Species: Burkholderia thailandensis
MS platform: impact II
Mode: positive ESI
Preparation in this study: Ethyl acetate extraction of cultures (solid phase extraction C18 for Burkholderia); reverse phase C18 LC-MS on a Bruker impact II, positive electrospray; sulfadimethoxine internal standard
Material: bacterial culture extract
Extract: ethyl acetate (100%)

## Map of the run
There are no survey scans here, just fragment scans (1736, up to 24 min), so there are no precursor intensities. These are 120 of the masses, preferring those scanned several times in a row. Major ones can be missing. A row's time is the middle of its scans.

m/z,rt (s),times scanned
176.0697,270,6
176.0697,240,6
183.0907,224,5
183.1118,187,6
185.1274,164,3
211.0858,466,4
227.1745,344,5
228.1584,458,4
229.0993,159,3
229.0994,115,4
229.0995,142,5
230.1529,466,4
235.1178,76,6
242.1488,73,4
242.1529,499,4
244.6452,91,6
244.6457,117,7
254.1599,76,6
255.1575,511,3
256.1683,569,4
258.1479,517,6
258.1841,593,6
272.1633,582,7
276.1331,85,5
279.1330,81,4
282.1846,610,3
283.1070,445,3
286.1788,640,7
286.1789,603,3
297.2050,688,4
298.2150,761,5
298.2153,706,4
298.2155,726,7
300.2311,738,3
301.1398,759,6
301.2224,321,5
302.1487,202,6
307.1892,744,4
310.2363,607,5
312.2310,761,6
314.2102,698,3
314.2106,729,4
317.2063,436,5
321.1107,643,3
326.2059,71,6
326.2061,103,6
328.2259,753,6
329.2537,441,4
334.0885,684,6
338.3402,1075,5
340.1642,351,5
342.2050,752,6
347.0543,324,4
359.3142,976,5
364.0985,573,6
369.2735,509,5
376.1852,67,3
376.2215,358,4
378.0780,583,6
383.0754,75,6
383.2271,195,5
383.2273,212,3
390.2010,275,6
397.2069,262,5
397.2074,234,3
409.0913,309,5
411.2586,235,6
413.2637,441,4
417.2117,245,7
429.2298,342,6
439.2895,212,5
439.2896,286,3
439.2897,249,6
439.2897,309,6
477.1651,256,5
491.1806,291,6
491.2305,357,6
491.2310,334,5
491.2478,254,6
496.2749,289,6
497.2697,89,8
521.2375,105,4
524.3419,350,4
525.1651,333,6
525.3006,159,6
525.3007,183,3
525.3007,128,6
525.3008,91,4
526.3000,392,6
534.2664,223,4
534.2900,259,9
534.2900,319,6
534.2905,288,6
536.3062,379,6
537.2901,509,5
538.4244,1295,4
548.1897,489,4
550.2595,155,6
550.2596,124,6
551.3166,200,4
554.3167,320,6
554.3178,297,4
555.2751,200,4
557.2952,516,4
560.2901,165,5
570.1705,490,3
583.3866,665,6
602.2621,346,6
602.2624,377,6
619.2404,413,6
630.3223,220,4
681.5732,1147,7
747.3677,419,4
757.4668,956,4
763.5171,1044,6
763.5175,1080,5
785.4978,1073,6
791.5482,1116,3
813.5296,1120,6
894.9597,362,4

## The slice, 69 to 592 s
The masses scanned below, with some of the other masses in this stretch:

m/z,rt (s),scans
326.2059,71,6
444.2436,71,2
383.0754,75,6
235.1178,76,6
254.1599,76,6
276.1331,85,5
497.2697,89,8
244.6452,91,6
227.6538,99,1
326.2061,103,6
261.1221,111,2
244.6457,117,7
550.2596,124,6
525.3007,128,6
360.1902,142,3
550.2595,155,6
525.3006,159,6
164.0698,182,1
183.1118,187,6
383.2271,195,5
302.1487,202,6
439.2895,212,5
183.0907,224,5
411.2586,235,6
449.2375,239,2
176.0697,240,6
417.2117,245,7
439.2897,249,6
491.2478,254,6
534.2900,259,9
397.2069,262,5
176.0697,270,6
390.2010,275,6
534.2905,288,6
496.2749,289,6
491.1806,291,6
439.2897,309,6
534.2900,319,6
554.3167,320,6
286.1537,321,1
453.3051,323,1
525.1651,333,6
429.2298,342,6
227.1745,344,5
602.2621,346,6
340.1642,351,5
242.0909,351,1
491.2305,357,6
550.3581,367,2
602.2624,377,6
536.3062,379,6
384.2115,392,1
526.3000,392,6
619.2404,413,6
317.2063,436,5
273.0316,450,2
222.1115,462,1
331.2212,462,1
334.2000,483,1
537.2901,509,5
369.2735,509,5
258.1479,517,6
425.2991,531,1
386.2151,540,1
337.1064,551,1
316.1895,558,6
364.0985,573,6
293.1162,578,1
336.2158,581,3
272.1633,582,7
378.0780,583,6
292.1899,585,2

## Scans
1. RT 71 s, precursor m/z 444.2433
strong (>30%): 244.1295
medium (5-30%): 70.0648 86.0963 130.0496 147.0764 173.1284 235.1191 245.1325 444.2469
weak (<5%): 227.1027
Ion C19H34N5O7+, likely [M+H]+ of C19H33N5O7; structure open.
Ranked candidates for C19H33N5O7 [M+H]+: CCC(C)C(NC(=O)C(N)CO)C(=O)N1CCCC1C(=O)NC(CCC(N)=O)C(=O)O (in silico): 0.13; CC(C)CC(NC(=O)C(N)CO)C(=O)N1CCCC1C(=O)NC(CCC(N)=O)C(=O)O (in silico): 0.06; something else: 0.81
Peak assignments: m/z 70.0648 C4H8N+; m/z 86.0963 C5H12N+; m/z 130.0496 C5H8NO3+; m/z 147.0764 C5H11N2O3+; m/z 173.1284 C8H17N2O2+; m/z 235.1191 C11H15N4O2+; m/z 244.1295 C10H18N3O4+; m/z 444.2469 C19H34N5O7+ (precursor)

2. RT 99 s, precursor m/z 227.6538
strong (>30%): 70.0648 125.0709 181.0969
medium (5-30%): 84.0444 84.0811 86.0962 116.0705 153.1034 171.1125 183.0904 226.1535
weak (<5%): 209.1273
No confident match or formula.

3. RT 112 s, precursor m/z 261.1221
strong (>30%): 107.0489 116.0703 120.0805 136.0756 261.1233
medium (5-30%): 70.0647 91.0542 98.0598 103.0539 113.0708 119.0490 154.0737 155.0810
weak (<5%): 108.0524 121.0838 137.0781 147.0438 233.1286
The ion is C14H17N2O3+. Class: Carboxylic acids and derivatives.
Peak assignments: m/z 70.0647 C4H8N+; m/z 91.0542 C7H7+; m/z 98.0598 C5H8NO+; m/z 103.0539 C8H7+; m/z 107.0489 C7H7O+; m/z 113.0708 C5H9N2O+; m/z 116.0703 C5H10NO2+; m/z 119.0490 C8H7O+; m/z 120.0805 C8H10N+; m/z 136.0756 C8H10NO+; m/z 147.0438 C9H7O2+; m/z 154.0737 C7H10N2O2+•; m/z 155.0810 C7H11N2O2+; m/z 233.1286 C13H17N2O2+ (CO lost); m/z 261.1233 C14H17N2O3+ (precursor)

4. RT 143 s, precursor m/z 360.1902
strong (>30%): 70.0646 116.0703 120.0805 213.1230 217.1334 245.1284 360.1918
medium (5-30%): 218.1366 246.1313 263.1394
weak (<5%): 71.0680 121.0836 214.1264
The ion is C19H26N3O4+.
Peak assignments: m/z 70.0646 C4H8N+; m/z 116.0703 C5H10NO2+; m/z 120.0805 C8H10N+; m/z 213.1230 C10H17N2O3+; m/z 217.1334 C13H17N2O+; m/z 245.1284 C14H17N2O2+; m/z 263.1394 C14H19N2O3+ (C5H7NO lost); m/z 360.1918 C19H26N3O4+ (precursor)

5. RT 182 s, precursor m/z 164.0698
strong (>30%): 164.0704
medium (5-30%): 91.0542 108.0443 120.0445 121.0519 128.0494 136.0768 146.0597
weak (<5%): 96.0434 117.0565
The ion is C9H10NO2+.
Peak assignments: m/z 91.0542 C7H7+ (C2H3NO2 lost); m/z 96.0434 C5H6NO+ (C4H4O lost); m/z 108.0443 C6H6NO+ (C3H4O lost); m/z 117.0565 C8H7N+•; m/z 120.0445 C7H6NO+ (C2H4O lost); m/z 121.0519 C7H7NO+•; m/z 128.0494 C9H6N+ (2 H2O lost); m/z 146.0597 C9H8NO+ (H2O lost); m/z 164.0704 C9H10NO2+ (precursor)

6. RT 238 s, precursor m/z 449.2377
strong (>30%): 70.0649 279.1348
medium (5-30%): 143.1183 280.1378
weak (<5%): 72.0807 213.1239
Ion C22H33N4O6+, likely [M+H]+ of C22H32N4O6; structure open.

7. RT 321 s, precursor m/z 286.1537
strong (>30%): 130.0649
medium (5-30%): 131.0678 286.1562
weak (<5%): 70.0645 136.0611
Ion C16H20N3O2+, likely [M+H]+ of C16H19N3O2; structure open.
Peak assignments: m/z 130.0649 C9H8N+; m/z 286.1562 C16H20N3O2+ (precursor)

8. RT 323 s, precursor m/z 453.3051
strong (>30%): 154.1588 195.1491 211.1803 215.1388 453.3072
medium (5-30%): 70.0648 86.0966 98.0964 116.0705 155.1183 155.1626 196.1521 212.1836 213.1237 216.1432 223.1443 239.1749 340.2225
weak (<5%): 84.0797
Ion C23H41N4O5+, likely [M+H]+ of C23H40N4O5; structure open.
Peak assignments: m/z 70.0648 C4H8N+; m/z 84.0797 C5H10N+; m/z 86.0966 C5H12N+; m/z 98.0964 C6H12N+; m/z 116.0705 C5H10NO2+; m/z 154.1588 C10H20N+; m/z 155.1183 C8H15N2O+; m/z 195.1491 C11H19N2O+; m/z 211.1803 C12H23N2O+; m/z 213.1237 C10H17N2O3+; m/z 215.1388 C10H19N2O3+; m/z 223.1443 C12H19N2O2+; m/z 239.1749 C13H23N2O2+; m/z 340.2225 C17H30N3O4+; m/z 453.3072 C23H41N4O5+ (precursor)

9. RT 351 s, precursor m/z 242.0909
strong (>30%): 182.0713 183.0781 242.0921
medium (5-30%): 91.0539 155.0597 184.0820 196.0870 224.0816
Ion C13H12N3O2+, likely [M+H]+ of C13H11N3O2; structure open.
Peak assignments: m/z 91.0539 C7H7+; m/z 155.0597 C10H7N2+ (C3H5NO2 lost); m/z 182.0713 C11H8N3+ (C2H4O2 lost); m/z 183.0781 C11H9N3+•; m/z 196.0870 C12H10N3+ (CH2O2 lost); m/z 224.0816 C13H10N3O+ (H2O lost); m/z 242.0921 C13H12N3O2+ (precursor)

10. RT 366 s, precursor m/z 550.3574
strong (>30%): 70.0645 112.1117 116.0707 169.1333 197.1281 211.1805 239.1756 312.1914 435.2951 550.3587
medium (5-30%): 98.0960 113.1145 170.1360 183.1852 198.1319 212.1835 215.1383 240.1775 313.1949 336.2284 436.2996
Ion C28H48N5O6+, likely [M+H]+ of C28H47N5O6; structure open.
Peak assignments: m/z 70.0645 C4H8N+; m/z 98.0960 C6H12N+; m/z 112.1117 C7H14N+; m/z 116.0707 C5H10NO2+; m/z 169.1333 C9H17N2O+; m/z 183.1852 C11H23N2+; m/z 197.1281 C10H17N2O2+; m/z 211.1805 C12H23N2O+; m/z 215.1383 C10H19N2O3+; m/z 239.1756 C13H23N2O2+; m/z 312.1914 C15H26N3O4+; m/z 336.2284 C18H30N3O3+; m/z 435.2951 C23H39N4O4+; m/z 550.3587 C28H48N5O6+ (precursor)

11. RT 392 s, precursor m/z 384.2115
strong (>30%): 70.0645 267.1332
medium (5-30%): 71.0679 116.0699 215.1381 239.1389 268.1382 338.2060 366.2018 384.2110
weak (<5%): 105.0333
Ion C18H30N3O6+, likely [M+H]+ of C18H29N3O6; structure open.
Peak assignments: m/z 70.0645 C4H8N+; m/z 105.0333 C7H5O+; m/z 116.0699 C5H10NO2+; m/z 215.1381 C10H19N2O3+; m/z 239.1389 C12H19N2O3+; m/z 267.1332 C13H19N2O4+; m/z 338.2060 C17H28N3O4+ (CH2O2 lost); m/z 366.2018 C18H28N3O5+ (H2O lost); m/z 384.2110 C18H30N3O6+ (precursor)

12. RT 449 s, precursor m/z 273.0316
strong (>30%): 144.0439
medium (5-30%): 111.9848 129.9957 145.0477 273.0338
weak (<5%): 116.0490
The ion is C13H9N2O3S+.
Peak assignments: m/z 111.9848 C4H2NOS+; m/z 116.0490 C8H6N+; m/z 129.9957 C4H4NO2S+; m/z 144.0439 C9H6NO+; m/z 273.0338 C13H9N2O3S+ (precursor)

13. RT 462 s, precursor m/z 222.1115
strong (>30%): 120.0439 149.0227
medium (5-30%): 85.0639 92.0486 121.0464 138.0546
Ion C12H16NO3+, likely [M+H]+ of C12H15NO3; structure open. Class: Benzene and substituted derivatives.
Peak assignments: m/z 85.0639 C5H9O+; m/z 92.0486 C6H6N+; m/z 120.0439 C7H6NO+; m/z 138.0546 C7H8NO2+ (C5H8O lost); m/z 149.0227 C8H5O3+ (C4H11N lost)

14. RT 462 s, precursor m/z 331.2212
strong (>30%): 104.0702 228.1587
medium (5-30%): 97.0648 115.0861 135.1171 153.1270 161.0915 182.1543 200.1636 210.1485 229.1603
Tentative composition C16H31N2O5+.
Ranked candidates for C16H30N2O5 [M+H]+: CCCCCCCC(O)CC(=O)NCC(=O)NC(CC)C(=O)O (in silico): 0.12; something else: 0.88
Peak assignments: m/z 97.0648 C6H9O+; m/z 104.0702 C4H10NO2+; m/z 115.0861 C5H11N2O+; m/z 135.1171 C10H15+; m/z 153.1270 C10H17O+; m/z 161.0915 C6H13N2O3+; m/z 182.1543 C11H20NO+; m/z 200.1636 C11H22NO2+; m/z 210.1485 C12H20NO2+; m/z 228.1587 C12H22NO3+

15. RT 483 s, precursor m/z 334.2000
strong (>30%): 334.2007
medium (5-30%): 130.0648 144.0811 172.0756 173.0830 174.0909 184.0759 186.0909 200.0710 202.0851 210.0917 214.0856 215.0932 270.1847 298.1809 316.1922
Ion C19H28NO4+, likely [M+H]+ of C19H27NO4; structure open.
Peak assignments: m/z 130.0648 C9H8N+; m/z 144.0811 C10H10N+; m/z 172.0756 C11H10NO+; m/z 173.0830 C11H11NO+•; m/z 174.0909 C11H12NO+; m/z 186.0909 C12H12NO+; m/z 202.0851 C12H12NO2+; m/z 215.0932 C13H13NO2+•; m/z 270.1847 C18H24NO+ (CH2O2 + H2O lost); m/z 334.2007 C19H28NO4+ (precursor)

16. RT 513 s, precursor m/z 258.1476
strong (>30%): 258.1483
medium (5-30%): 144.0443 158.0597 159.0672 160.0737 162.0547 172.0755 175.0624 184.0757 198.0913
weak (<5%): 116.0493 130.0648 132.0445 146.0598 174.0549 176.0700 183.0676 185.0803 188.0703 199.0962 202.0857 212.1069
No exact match. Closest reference: a known compound, CCCCCC=CCc1c(C)c(O)c2ccccc2[n+]1[O-] ([M+H]+ 286.1802), shifted by -28.0313 (-C2H4). Ion C16H20NO2+, neutral C16H19NO2.
Peak assignments: m/z 116.0493 C8H6N+; m/z 130.0648 C9H8N+; m/z 132.0445 C8H6NO+; m/z 144.0443 C9H6NO+; m/z 146.0598 C9H8NO+; m/z 158.0597 C10H8NO+; m/z 159.0672 C10H9NO+•; m/z 162.0547 C9H8NO2+ (C7H12 lost); m/z 172.0755 C11H10NO+ (C5H10O lost); m/z 174.0549 C10H8NO2+ (C6H12 lost); m/z 175.0624 C10H9NO2+•; m/z 176.0700 C10H10NO2+ (C6H10 lost); m/z 183.0676 C12H9NO+•; m/z 184.0757 C12H10NO+ (C4H10O lost); m/z 188.0703 C11H10NO2+ (C5H10 lost); m/z 198.0913 C13H12NO+ (C3H8O lost); m/z 202.0857 C12H12NO2+ (C4H8 lost); m/z 212.1069 C14H14NO+ (C2H6O lost); m/z 258.1483 C16H20NO2+ (precursor)

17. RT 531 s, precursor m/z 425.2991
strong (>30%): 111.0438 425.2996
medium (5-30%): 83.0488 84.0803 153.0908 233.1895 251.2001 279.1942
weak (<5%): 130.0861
Tentative composition C23H41N2O5+.
Peak assignments: m/z 83.0488 C5H7O+; m/z 84.0803 C5H10N+; m/z 111.0438 C6H7O2+; m/z 130.0861 C6H12NO2+; m/z 153.0908 C9H13O2+; m/z 233.1895 C16H25O+; m/z 251.2001 C16H27O2+; m/z 279.1942 C17H27O3+; m/z 425.2996 C23H41N2O5+ (precursor)

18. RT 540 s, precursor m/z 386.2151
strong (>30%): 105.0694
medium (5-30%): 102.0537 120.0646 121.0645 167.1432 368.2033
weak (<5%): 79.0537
Tentative composition C19H32NO7+.
Peak assignments: m/z 79.0537 C6H7+; m/z 105.0694 C8H9+; m/z 120.0646 C4H10NO3+; m/z 121.0645 C8H9O+; m/z 167.1432 C11H19O+

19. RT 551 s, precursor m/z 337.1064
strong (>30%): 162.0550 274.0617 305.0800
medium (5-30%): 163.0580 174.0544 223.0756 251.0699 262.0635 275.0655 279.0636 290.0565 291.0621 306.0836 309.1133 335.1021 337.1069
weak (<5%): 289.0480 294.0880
The ion is C20H17O5+.
Peak assignments: m/z 223.0756 C15H11O2+; m/z 251.0699 C16H11O3+ (C4H6O2 lost); m/z 274.0617 C18H10O3+•; m/z 279.0636 C17H11O4+ (C3H6O lost); m/z 290.0565 C18H10O4+•; m/z 305.0800 C19H13O4+ (CH4O lost)

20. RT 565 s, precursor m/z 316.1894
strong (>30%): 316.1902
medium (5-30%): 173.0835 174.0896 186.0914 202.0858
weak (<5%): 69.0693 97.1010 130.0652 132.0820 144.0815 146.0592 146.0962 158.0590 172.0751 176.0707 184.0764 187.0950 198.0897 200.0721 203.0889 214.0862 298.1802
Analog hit: HMHQ | CCCCCCCc1nc2ccccc2c(O)c1C | [M+H]+ | delta +58.0055 | +C2H2O2. Likely C19H25NO3, observed as [M+H]+. Treat the relationship as a lead only.
Peak assignments: m/z 130.0652 C9H8N+; m/z 172.0751 C11H10NO+; m/z 173.0835 C11H11NO+•; m/z 186.0914 C12H12NO+; m/z 202.0858 C12H12NO2+; m/z 316.1902 C19H26NO3+ (precursor)

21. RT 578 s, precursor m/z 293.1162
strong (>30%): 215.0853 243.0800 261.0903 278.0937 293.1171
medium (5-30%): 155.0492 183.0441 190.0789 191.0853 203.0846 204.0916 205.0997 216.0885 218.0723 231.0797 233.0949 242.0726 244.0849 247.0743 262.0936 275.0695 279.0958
Ion C19H17O3+, likely [M+H]+ of C19H16O3; structure open.
Peak assignments: m/z 155.0492 C11H7O+; m/z 183.0441 C12H7O2+; m/z 191.0853 C15H11+; m/z 203.0846 C16H11+ (C3H6O3 lost); m/z 215.0853 C17H11+ (C2H6O3 lost); m/z 231.0797 C17H11O+ (C2H6O2 lost); m/z 233.0949 C17H13O+ (C2H4O2 lost); m/z 242.0726 C18H10O+•; m/z 243.0800 C18H11O+; m/z 247.0743 C17H11O2+ (C2H6O lost); m/z 261.0903 C18H13O2+ (CH4O lost); m/z 278.0937 C18H14O3+•; m/z 293.1171 C19H17O3+ (precursor)

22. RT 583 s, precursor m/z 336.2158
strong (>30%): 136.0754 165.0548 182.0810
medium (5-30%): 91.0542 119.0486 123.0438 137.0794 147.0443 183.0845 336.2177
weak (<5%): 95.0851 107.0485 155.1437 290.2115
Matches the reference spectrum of C10:0 N-Acyl Tyrosine. Formula C19H29NO4, ion [M+H]+, structure CCCCCCCCCC(=O)NC(Cc1ccc(O)cc1)C(=O)O.
Peak assignments: m/z 91.0542 C7H7+ benzyl/tropylium; m/z 95.0851 C7H11+; m/z 119.0486 C8H7O+; m/z 123.0438 C7H7O2+; m/z 136.0754 C8H10NO+ tyrosine immonium; m/z 147.0443 C9H7O2+; m/z 165.0548 C9H9O3+ (piece *C(Cc1ccc(O)cc1)C(=O)O); m/z 182.0810 C9H12NO3+ (piece *NC(Cc1ccc(O)cc1)C(=O)O); m/z 290.2115 C18H28NO2+ (CH2O2 lost); m/z 336.2177 C19H30NO4+ (precursor)

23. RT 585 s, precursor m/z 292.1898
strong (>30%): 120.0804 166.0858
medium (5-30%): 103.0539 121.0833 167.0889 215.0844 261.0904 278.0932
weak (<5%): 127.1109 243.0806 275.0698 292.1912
[M+H]+ of C17H25NO3; best candidate, uncertain: Phe-C8:0, CCCCCCCC(=O)NC(Cc1ccccc1)C(=O)O.
Ranked candidates for C17H25NO3 [M+H]+: Phe-C8:0, CCCCCCCC(=O)NC(Cc1ccccc1)C(=O)O: 0.68; something else: 0.32
Peak assignments: m/z 103.0539 C8H7+; m/z 120.0804 C8H10N+; m/z 127.1109 C8H15O+; m/z 166.0858 C9H12NO2+; m/z 292.1912 C17H26NO3+ (precursor)

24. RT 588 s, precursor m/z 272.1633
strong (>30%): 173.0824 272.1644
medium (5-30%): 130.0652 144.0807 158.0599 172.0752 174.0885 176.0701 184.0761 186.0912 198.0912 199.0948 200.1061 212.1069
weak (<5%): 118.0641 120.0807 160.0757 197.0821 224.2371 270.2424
Ion C17H22NO2+, likely [M+H]+ of C17H21NO2; structure open. Class: Quinolines and derivatives.
Peak assignments: m/z 118.0641 C8H8N+; m/z 120.0807 C8H10N+; m/z 130.0652 C9H8N+; m/z 144.0807 C10H10N+; m/z 158.0599 C10H8NO+; m/z 160.0757 C10H10NO+; m/z 172.0752 C11H10NO+; m/z 173.0824 C11H11NO+•; m/z 176.0701 C10H10NO2+ (C7H12 lost); m/z 184.0761 C12H10NO+ (C5H12O lost); m/z 186.0912 C12H12NO+ (C5H10O lost); m/z 198.0912 C13H12NO+ (C4H10O lost); m/z 200.1061 C13H14NO+ (C4H8O lost); m/z 212.1069 C14H14NO+ (C3H8O lost); m/z 272.1644 C17H22NO2+ (precursor)

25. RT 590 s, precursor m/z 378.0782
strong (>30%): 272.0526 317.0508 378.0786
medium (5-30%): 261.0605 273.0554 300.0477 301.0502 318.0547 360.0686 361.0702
Precursor loses H2O to 360.0686. Candidate ion formulas, none certain: C18H17FNO5S+ 0.28.

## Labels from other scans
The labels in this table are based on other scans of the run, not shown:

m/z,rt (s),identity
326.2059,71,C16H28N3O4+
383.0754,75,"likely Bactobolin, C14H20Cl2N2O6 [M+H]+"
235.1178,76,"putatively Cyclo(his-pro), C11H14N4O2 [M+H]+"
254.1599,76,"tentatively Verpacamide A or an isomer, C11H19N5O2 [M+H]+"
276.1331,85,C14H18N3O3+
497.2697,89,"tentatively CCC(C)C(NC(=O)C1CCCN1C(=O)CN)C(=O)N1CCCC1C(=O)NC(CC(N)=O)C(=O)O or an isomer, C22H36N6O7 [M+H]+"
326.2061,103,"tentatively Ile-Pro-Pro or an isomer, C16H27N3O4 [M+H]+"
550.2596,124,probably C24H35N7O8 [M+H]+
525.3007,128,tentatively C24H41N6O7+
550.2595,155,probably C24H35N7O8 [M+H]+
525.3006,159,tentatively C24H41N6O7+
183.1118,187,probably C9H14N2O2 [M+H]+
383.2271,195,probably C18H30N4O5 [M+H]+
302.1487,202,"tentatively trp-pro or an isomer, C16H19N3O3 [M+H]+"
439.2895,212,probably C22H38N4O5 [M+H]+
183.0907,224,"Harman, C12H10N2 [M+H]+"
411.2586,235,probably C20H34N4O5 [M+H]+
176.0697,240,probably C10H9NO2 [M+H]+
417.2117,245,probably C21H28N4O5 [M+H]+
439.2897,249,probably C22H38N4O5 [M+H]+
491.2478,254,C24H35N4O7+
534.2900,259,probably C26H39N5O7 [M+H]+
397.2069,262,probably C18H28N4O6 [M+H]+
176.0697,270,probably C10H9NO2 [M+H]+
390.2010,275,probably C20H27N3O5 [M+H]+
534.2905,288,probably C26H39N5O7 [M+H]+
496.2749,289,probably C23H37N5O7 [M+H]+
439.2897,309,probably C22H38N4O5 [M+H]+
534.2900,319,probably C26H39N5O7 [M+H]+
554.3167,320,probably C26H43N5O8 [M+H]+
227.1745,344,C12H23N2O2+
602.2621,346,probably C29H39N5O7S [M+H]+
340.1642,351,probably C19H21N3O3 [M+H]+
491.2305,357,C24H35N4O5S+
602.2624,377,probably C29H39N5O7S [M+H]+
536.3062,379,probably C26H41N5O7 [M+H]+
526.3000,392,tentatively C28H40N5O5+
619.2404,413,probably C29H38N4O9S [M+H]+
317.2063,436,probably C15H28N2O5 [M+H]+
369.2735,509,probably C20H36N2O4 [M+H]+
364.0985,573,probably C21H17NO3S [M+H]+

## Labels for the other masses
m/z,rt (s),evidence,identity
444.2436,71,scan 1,probably C19H33N5O7 [M+H]+
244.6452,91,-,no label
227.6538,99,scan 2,no label
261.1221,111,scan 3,C14H17N2O3+
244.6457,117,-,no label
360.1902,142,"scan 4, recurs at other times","C19H26N3O4+ (perhaps background, or a peak's tail)"
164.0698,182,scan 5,C9H10NO2+
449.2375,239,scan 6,probably C22H32N4O6 [M+H]+
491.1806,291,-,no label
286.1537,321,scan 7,probably C16H19N3O2 [M+H]+
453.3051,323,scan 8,probably C23H40N4O5 [M+H]+
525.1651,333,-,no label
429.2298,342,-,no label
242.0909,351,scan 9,probably C13H11N3O2 [M+H]+
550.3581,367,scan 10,probably C28H47N5O6 [M+H]+
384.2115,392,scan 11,probably C18H29N3O6 [M+H]+
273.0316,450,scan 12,C13H9N2O3S+
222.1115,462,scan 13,probably C12H15NO3 [M+H]+
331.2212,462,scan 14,tentatively C16H31N2O5+
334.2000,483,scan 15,probably C19H27NO4 [M+H]+
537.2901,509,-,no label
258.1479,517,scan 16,probably C16H19NO2 [M+H]+
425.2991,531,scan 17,tentatively C23H41N2O5+
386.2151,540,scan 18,tentatively C19H32NO7+
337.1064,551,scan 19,C20H17O5+
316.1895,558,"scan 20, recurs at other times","probably C19H25NO3 [M+H]+ (perhaps background, or a peak's tail)"
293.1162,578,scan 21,probably C19H16O3 [M+H]+
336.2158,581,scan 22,"putatively C10:0 N-Acyl Tyrosine, C19H29NO4 [M+H]+"
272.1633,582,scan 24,probably C17H21NO2 [M+H]+
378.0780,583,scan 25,no label
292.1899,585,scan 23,"tentatively Phe-C8:0, C17H25NO3 [M+H]+"